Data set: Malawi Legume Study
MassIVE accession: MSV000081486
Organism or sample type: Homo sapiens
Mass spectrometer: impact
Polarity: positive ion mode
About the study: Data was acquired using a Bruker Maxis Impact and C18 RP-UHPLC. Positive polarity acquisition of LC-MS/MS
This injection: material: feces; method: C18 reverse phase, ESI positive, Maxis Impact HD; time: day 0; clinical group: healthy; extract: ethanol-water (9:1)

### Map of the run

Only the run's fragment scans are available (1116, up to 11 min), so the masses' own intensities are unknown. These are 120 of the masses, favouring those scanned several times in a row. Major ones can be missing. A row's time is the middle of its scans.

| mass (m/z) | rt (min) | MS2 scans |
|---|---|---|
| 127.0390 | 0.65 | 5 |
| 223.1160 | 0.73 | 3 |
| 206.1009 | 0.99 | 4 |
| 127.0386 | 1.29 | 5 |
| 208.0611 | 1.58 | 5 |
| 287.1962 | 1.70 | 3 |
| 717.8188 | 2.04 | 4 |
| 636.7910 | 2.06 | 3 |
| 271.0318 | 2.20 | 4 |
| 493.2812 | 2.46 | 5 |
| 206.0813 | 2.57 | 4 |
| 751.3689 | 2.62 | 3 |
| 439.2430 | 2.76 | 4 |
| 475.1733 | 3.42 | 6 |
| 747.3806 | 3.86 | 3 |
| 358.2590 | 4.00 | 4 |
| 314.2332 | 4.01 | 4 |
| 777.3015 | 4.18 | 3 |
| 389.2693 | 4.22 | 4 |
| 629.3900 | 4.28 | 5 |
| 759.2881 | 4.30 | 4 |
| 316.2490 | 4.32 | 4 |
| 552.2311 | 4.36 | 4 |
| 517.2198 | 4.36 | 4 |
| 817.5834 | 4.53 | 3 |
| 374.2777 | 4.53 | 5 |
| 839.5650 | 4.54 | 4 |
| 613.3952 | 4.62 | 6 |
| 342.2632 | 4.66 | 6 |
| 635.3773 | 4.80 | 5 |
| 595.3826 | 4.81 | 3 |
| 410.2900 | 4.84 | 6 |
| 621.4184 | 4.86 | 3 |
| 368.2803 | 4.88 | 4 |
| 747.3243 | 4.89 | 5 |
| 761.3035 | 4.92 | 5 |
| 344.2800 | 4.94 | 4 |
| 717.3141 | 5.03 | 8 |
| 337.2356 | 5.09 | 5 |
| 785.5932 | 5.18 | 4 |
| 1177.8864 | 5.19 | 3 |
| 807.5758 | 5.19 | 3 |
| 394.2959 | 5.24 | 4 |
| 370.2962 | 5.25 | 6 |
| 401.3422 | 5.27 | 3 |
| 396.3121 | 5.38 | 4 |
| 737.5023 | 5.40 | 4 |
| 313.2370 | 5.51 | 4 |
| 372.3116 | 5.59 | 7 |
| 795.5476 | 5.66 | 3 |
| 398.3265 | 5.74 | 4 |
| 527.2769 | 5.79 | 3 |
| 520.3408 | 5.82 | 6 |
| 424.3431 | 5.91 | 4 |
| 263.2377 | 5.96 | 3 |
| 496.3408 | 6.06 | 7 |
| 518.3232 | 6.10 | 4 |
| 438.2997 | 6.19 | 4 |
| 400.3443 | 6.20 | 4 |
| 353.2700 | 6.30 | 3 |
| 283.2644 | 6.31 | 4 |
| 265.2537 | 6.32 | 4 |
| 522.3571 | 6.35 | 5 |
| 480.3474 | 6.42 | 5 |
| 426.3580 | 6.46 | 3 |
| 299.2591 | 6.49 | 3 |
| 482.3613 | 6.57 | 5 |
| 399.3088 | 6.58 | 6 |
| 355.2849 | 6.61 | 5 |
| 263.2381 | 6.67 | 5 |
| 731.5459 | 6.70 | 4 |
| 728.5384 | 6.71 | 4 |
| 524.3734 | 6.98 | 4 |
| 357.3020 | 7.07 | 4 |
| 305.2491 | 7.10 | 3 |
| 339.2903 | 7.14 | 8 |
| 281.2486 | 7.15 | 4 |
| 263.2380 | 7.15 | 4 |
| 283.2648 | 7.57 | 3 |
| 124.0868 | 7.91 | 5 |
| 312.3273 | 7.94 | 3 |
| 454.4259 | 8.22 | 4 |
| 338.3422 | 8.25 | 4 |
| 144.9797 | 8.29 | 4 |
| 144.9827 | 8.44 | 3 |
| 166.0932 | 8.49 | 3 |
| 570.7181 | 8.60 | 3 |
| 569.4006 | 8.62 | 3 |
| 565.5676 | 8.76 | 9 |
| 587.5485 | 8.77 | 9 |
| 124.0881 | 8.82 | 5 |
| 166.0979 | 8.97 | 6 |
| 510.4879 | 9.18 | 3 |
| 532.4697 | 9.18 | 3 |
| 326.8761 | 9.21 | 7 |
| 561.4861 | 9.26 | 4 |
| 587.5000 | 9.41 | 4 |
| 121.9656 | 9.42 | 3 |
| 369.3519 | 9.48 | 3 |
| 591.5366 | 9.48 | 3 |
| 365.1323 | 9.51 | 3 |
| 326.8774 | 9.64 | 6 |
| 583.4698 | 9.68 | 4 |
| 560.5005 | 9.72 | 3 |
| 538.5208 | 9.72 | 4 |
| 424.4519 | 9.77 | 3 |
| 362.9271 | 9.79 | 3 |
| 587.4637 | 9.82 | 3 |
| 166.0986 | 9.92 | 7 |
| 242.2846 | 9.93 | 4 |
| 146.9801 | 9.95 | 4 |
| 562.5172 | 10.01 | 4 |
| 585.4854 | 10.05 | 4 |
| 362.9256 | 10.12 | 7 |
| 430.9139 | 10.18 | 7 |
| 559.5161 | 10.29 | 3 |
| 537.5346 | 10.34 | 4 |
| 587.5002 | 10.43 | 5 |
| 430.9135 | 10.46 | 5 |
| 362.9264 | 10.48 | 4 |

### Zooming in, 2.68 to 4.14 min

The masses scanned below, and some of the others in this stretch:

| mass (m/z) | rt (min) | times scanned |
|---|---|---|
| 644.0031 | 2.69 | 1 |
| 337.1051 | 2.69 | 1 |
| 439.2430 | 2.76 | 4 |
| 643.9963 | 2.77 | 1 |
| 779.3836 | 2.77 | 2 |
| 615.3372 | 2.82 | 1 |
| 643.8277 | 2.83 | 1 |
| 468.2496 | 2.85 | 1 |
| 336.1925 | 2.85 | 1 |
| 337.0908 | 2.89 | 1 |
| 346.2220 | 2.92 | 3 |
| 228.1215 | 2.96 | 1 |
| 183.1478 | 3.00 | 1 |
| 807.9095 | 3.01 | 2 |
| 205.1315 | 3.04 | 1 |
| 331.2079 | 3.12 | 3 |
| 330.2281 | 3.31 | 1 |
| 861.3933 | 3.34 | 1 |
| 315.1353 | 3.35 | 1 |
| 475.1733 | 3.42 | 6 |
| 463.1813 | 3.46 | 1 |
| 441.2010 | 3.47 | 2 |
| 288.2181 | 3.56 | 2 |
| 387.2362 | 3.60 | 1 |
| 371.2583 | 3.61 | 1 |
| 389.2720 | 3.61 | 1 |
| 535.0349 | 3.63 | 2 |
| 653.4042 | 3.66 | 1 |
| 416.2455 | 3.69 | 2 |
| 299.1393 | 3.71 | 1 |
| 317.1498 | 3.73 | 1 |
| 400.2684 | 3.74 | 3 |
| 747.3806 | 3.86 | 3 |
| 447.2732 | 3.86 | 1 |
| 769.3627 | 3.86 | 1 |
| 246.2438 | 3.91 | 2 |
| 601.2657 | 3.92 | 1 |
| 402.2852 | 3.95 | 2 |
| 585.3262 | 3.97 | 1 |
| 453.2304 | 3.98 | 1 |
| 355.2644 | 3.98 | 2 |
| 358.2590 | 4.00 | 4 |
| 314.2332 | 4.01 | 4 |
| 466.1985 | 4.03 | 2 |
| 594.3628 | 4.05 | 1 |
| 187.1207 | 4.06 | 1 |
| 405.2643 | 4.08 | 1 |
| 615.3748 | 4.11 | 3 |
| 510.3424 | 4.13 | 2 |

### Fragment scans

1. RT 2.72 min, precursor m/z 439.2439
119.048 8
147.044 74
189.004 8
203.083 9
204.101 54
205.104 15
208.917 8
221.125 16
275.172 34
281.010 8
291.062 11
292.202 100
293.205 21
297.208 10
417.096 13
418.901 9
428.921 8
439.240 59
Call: No annotation.

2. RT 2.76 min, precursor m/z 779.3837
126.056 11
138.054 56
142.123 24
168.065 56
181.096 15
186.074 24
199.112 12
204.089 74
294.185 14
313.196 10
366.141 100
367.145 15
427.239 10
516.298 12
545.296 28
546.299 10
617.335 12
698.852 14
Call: Low-mass fragments fit 126.056 C6H8NO2+.

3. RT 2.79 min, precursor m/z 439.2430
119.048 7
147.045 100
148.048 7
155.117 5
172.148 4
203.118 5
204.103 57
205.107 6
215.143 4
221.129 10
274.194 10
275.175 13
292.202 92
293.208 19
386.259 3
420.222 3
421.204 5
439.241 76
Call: Tentative composition C25H32N3O4+. What was isolated is the M+1 isotope of that ion. Estimated probability 0.82.

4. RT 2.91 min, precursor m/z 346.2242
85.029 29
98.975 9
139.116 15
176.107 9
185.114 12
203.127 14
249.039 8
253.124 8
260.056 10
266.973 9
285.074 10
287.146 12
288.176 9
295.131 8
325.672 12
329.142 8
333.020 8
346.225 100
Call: Tentative composition C17H32NO6+. A better scan would help confirm this.

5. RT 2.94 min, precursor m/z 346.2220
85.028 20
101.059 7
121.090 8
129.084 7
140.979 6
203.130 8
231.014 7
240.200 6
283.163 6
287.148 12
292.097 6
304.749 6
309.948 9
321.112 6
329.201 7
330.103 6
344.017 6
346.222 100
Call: Tentative composition C17H32NO6+. A better scan would help confirm this.

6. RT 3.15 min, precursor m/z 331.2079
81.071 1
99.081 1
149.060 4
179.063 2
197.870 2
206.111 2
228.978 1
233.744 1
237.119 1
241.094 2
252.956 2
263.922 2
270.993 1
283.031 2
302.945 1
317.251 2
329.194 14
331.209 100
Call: Low-mass fragments fit 99.081 C6H11O+, 81.071 C6H9+.

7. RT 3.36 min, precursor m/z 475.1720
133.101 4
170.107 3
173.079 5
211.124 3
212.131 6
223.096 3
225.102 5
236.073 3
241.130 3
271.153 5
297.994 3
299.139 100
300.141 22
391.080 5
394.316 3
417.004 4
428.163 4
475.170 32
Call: Mass differences fit C6H8O6 to 299.139.

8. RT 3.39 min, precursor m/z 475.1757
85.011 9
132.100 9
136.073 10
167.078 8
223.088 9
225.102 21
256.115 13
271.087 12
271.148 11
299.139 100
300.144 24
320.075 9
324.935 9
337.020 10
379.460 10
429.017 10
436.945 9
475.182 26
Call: No annotation.

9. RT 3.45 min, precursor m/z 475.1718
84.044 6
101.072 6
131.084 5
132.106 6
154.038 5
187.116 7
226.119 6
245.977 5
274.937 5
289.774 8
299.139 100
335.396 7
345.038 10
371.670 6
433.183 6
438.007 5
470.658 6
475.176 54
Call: Mass differences fit C6H8O6 to 299.139. Low-mass fragments fit 101.072 C4H9N2O+, 84.044 C4H6NO+.

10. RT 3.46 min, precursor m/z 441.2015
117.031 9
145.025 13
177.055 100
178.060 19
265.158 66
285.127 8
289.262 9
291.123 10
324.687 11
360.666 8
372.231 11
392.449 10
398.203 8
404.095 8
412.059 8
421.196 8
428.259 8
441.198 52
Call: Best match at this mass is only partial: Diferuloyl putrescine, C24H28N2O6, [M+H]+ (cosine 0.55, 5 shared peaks).

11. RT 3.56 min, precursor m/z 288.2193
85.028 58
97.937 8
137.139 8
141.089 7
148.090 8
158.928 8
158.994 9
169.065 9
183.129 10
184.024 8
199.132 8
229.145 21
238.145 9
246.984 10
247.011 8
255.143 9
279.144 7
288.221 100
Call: Mass differences fit C3H9N to 229.145. Low-mass fragments fit 85.028 C4H5O2+.

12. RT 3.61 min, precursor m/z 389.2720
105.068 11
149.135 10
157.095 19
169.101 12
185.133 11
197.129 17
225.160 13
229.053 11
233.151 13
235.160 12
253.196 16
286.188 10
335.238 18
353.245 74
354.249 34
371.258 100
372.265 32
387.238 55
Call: Mass differences fit 3 H2O to 335.238. Low-mass fragments fit 169.101 C13H13+.

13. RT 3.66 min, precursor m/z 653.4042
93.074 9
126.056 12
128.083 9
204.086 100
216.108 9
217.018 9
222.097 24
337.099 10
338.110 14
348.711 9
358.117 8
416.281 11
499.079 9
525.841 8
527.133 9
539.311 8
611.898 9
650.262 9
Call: Likely formula C34H56N2O10 ([M+H]+, ion C34H57N2O10+). Estimated probability 0.79. Class: Steroids and steroid derivatives. A better scan would help confirm this.
Structure candidates for C34H56N2O10 [M+H]+, most likely first: CC(=O)NC1C(OC2CC3CC(O)CCC3(C)C3CCC4(C)C(C(C)CCC(=O)NCC(=O)O)CCC4C23)OC(CO)C(O)C1O, p=0.28 | CC(=O)NC1C(OC2CCC3(C)C(C2)CC(O)C2C3CCC3(C)C(C(C)CCC(=O)NCC(=O)O)CCC23)OC(CO)C(O)C1O, p=0.28 | CC(=O)NC1C(OC2CCC3(C)C(CCC4C3CC(O)C3(C)C(C(C)CCC(=O)NCC(=O)O)CCC43)C2)OC(CO)C(O)C1O, p=0.08 | none of these, p=0.36
Assigned peaks: 204.086: C8H14NO5+ | 222.097: C8H16NO6+ | 338.110: C12H20NO10+ | 416.281: C25H38NO4+ | 539.311: C31H43N2O6+

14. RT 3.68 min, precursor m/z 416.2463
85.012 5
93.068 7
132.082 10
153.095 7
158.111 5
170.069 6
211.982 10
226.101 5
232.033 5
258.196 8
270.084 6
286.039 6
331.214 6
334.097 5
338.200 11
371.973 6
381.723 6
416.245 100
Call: Tentative composition C24H34NO5+. A better scan would help confirm this.

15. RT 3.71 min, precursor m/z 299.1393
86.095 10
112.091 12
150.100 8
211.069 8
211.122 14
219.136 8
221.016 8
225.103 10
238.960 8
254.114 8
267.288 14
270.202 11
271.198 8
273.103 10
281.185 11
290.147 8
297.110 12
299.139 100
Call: Tentative composition C17H19N2O3+. A better scan would help confirm this.

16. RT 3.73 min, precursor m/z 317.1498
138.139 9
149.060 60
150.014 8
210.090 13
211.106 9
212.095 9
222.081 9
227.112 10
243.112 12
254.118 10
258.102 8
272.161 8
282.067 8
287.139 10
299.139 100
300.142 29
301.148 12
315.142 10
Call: Likely formula C17H20N2O4 ([M+H]+, ion C17H21N2O4+). Estimated probability 0.79.
Assigned peaks: 149.060: C9H9O2+ (loss of C8H12N2O2) | 210.090: C11H14O4+• | 243.112: C14H15N2O2+ (loss of C3H6O2) | 254.118: C16H16NO2+ (loss of CH5NO2) | 287.139: C16H19N2O3+ (loss of CH2O) | 299.139: C17H19N2O3+ (loss of H2O)

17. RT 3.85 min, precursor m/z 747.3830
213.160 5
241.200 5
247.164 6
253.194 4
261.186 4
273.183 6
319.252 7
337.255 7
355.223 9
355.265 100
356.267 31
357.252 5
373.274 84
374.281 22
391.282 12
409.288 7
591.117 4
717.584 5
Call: Likely formula C36H58O16 ([M+H]+, ion C36H59O16+). Estimated probability 0.80. Class: Steroids and steroid derivatives.
Assigned peaks: 253.194: C19H25+ | 355.265: C24H35O2+ | 373.274: C24H37O3+ | 374.281: C24H38O3+• | 409.288: C31H37+

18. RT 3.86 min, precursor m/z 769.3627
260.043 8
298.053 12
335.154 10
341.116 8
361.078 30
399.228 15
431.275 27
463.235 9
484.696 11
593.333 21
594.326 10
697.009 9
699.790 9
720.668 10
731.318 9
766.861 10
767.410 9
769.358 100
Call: Elutes with scan 17, and together they fit one molecule, C36H58O16, as [M+H]+ there and [M+Na]+ here. The ion is then C36H58NaO16+.

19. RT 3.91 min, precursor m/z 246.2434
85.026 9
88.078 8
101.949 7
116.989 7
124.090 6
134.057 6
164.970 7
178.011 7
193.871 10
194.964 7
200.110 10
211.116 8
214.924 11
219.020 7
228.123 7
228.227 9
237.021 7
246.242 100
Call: Tentative composition C14H32NO2+. A better scan would help confirm this.

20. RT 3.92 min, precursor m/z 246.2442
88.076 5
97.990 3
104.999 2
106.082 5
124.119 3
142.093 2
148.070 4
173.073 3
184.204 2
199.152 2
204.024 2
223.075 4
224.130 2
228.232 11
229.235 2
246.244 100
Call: Composition C14H32NO2+; not identified further. A better scan would help confirm this.

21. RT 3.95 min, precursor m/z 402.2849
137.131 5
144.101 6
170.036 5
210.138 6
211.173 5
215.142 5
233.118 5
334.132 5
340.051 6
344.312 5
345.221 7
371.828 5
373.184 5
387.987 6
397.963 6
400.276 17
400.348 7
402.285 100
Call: Not annotated.

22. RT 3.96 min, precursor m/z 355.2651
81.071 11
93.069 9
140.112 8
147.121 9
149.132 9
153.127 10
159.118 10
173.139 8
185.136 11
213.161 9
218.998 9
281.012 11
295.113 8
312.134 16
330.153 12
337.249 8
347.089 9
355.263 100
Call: Composition C24H35O2+; not identified further. A better scan would help confirm this.

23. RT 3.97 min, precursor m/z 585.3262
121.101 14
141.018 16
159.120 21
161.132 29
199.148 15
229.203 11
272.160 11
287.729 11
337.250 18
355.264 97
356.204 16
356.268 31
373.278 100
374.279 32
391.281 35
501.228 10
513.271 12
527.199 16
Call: Likely formula C30H48O11 ([M+H]+, ion C30H49O11+).

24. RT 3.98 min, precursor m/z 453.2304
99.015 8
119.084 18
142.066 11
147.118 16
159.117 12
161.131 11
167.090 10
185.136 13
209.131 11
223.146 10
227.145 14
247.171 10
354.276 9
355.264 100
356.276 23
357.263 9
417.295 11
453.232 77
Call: Tentative composition C24H37O6S+. Estimated probability 0.53.
Assigned peaks: 147.118: C11H15+ | 159.117: C12H15+ | 167.090: C10H15S+ | 185.136: C11H21S+ | 227.145: C16H19O+ | 355.264: C24H35O2+ (loss of H2O4S) | 453.232: C24H37O6S+ (precursor)

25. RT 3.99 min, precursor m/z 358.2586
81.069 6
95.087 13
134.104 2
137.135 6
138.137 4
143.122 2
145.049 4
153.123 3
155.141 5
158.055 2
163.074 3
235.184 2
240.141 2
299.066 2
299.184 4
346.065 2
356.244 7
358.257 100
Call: Tentative composition C19H36NO5+. A better scan would help confirm this.

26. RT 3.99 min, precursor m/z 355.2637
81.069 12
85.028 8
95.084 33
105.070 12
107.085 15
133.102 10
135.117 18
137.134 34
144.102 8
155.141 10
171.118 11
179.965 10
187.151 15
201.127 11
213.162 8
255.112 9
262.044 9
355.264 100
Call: Tentative composition C24H35O2+.

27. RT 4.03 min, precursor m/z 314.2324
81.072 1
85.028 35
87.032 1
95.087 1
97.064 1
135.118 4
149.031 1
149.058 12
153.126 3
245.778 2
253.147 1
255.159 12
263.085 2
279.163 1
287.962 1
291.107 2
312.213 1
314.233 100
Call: Composition C17H32NO4+; not identified further. A better scan would help confirm this. Estimated probability 0.97.
Assigned peaks: 85.028: C4H5O2+ | 135.118: C10H15+ (loss of C7H17NO4) | 255.159: C14H23O4+ (loss of C3H9N) | 314.233: C17H32NO4+ (precursor)

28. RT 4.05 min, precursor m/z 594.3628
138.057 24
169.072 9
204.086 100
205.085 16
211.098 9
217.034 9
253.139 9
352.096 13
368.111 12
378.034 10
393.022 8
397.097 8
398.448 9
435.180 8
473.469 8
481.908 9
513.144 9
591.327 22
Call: Tentative composition C32H52NO9+. Estimated probability 0.56.
Assigned peaks: 204.086: C8H14NO5+ | 205.085: C12H13O3+ | 217.034: C8H9O7+ | 368.111: C17H20O9+•

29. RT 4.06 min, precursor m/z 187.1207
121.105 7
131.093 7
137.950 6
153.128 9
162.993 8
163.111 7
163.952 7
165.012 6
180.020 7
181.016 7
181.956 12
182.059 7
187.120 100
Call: Composition C10H16N2Na+; not identified further. This ion alone may not settle the call.

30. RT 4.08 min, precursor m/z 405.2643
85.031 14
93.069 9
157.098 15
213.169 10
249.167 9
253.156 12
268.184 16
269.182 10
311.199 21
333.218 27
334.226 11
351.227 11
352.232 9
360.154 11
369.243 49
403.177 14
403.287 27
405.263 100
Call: Tentative composition C24H37O5+.

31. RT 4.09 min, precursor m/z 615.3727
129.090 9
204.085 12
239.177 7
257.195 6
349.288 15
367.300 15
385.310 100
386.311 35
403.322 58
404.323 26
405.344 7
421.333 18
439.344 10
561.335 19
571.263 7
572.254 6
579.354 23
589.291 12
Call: Likely formula C32H54O11 ([M+H]+, ion C32H55O11+). Estimated probability 0.87. Class: Steroids and steroid derivatives. A better scan would help confirm this.
Assigned peaks: 129.090: C7H13O2+ | 385.310: C26H41O2+ | 403.322: C26H43O3+ | 421.333: C26H45O4+ (loss of C6H10O7) | 439.344: C26H47O5+ (loss of C6H8O6) | 579.354: C32H51O9+ (loss of 2 H2O)

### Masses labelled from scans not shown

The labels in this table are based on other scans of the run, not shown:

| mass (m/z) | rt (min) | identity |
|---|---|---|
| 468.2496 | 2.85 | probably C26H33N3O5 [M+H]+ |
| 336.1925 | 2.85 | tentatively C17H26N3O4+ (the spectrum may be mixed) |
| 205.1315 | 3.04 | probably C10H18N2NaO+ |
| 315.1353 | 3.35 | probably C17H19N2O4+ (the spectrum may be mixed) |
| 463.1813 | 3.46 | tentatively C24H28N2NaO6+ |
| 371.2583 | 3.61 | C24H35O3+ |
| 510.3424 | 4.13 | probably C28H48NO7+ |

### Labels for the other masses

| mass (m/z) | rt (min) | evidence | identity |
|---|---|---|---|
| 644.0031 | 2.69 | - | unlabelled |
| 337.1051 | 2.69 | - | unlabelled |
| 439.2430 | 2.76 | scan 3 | perhaps an isotope peak of C25H32N3O4+ |
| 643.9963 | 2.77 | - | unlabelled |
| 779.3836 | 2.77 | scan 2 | unlabelled |
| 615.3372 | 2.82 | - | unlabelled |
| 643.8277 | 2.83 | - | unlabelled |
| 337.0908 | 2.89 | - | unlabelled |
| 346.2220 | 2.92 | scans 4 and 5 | tentatively C17H32NO6+ |
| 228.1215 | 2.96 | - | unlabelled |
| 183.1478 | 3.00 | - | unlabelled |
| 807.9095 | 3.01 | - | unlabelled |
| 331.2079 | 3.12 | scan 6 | unlabelled |
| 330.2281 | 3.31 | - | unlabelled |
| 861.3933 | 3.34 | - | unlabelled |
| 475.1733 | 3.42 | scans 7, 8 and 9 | unlabelled |
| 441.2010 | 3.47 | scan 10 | unlabelled |
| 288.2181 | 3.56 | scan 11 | unlabelled |
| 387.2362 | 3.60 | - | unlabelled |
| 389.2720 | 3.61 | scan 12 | unlabelled |
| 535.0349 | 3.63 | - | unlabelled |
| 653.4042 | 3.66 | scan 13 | probably C34H56N2O10 [M+H]+ |
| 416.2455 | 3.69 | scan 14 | tentatively C24H34NO5+ |
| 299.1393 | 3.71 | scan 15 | tentatively C17H19N2O3+ |
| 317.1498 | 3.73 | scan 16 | probably C17H20N2O4 [M+H]+ |
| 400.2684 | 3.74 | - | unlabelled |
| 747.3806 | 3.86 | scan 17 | probably C36H58O16 [M+H]+ |
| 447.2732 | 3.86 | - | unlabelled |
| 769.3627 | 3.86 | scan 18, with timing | probably [M+Na]+ of the molecule that gives 747.3806 (C36H58O16) |
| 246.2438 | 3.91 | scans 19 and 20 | tentatively C14H32NO2+ |
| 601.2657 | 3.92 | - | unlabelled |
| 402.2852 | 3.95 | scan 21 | unlabelled |
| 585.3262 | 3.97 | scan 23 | probably C30H48O11 [M+H]+ |
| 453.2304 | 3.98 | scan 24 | tentatively C24H37O6S+ |
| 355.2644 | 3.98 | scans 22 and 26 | probably C24H35O2+ |
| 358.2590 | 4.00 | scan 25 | tentatively C19H36NO5+ |
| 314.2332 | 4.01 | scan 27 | probably C17H32NO4+ |
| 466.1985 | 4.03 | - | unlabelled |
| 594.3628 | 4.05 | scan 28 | tentatively C32H52NO9+ |
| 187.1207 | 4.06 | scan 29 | probably C10H16N2Na+ |
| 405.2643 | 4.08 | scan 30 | tentatively C24H37O5+ |
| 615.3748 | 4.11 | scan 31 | probably C32H54O11 [M+H]+ |

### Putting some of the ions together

- At 3.86 min, 2 masses probably come from one molecule, C36H58O16: 747.3806 [M+H]+ and 769.3627 [M+Na]+.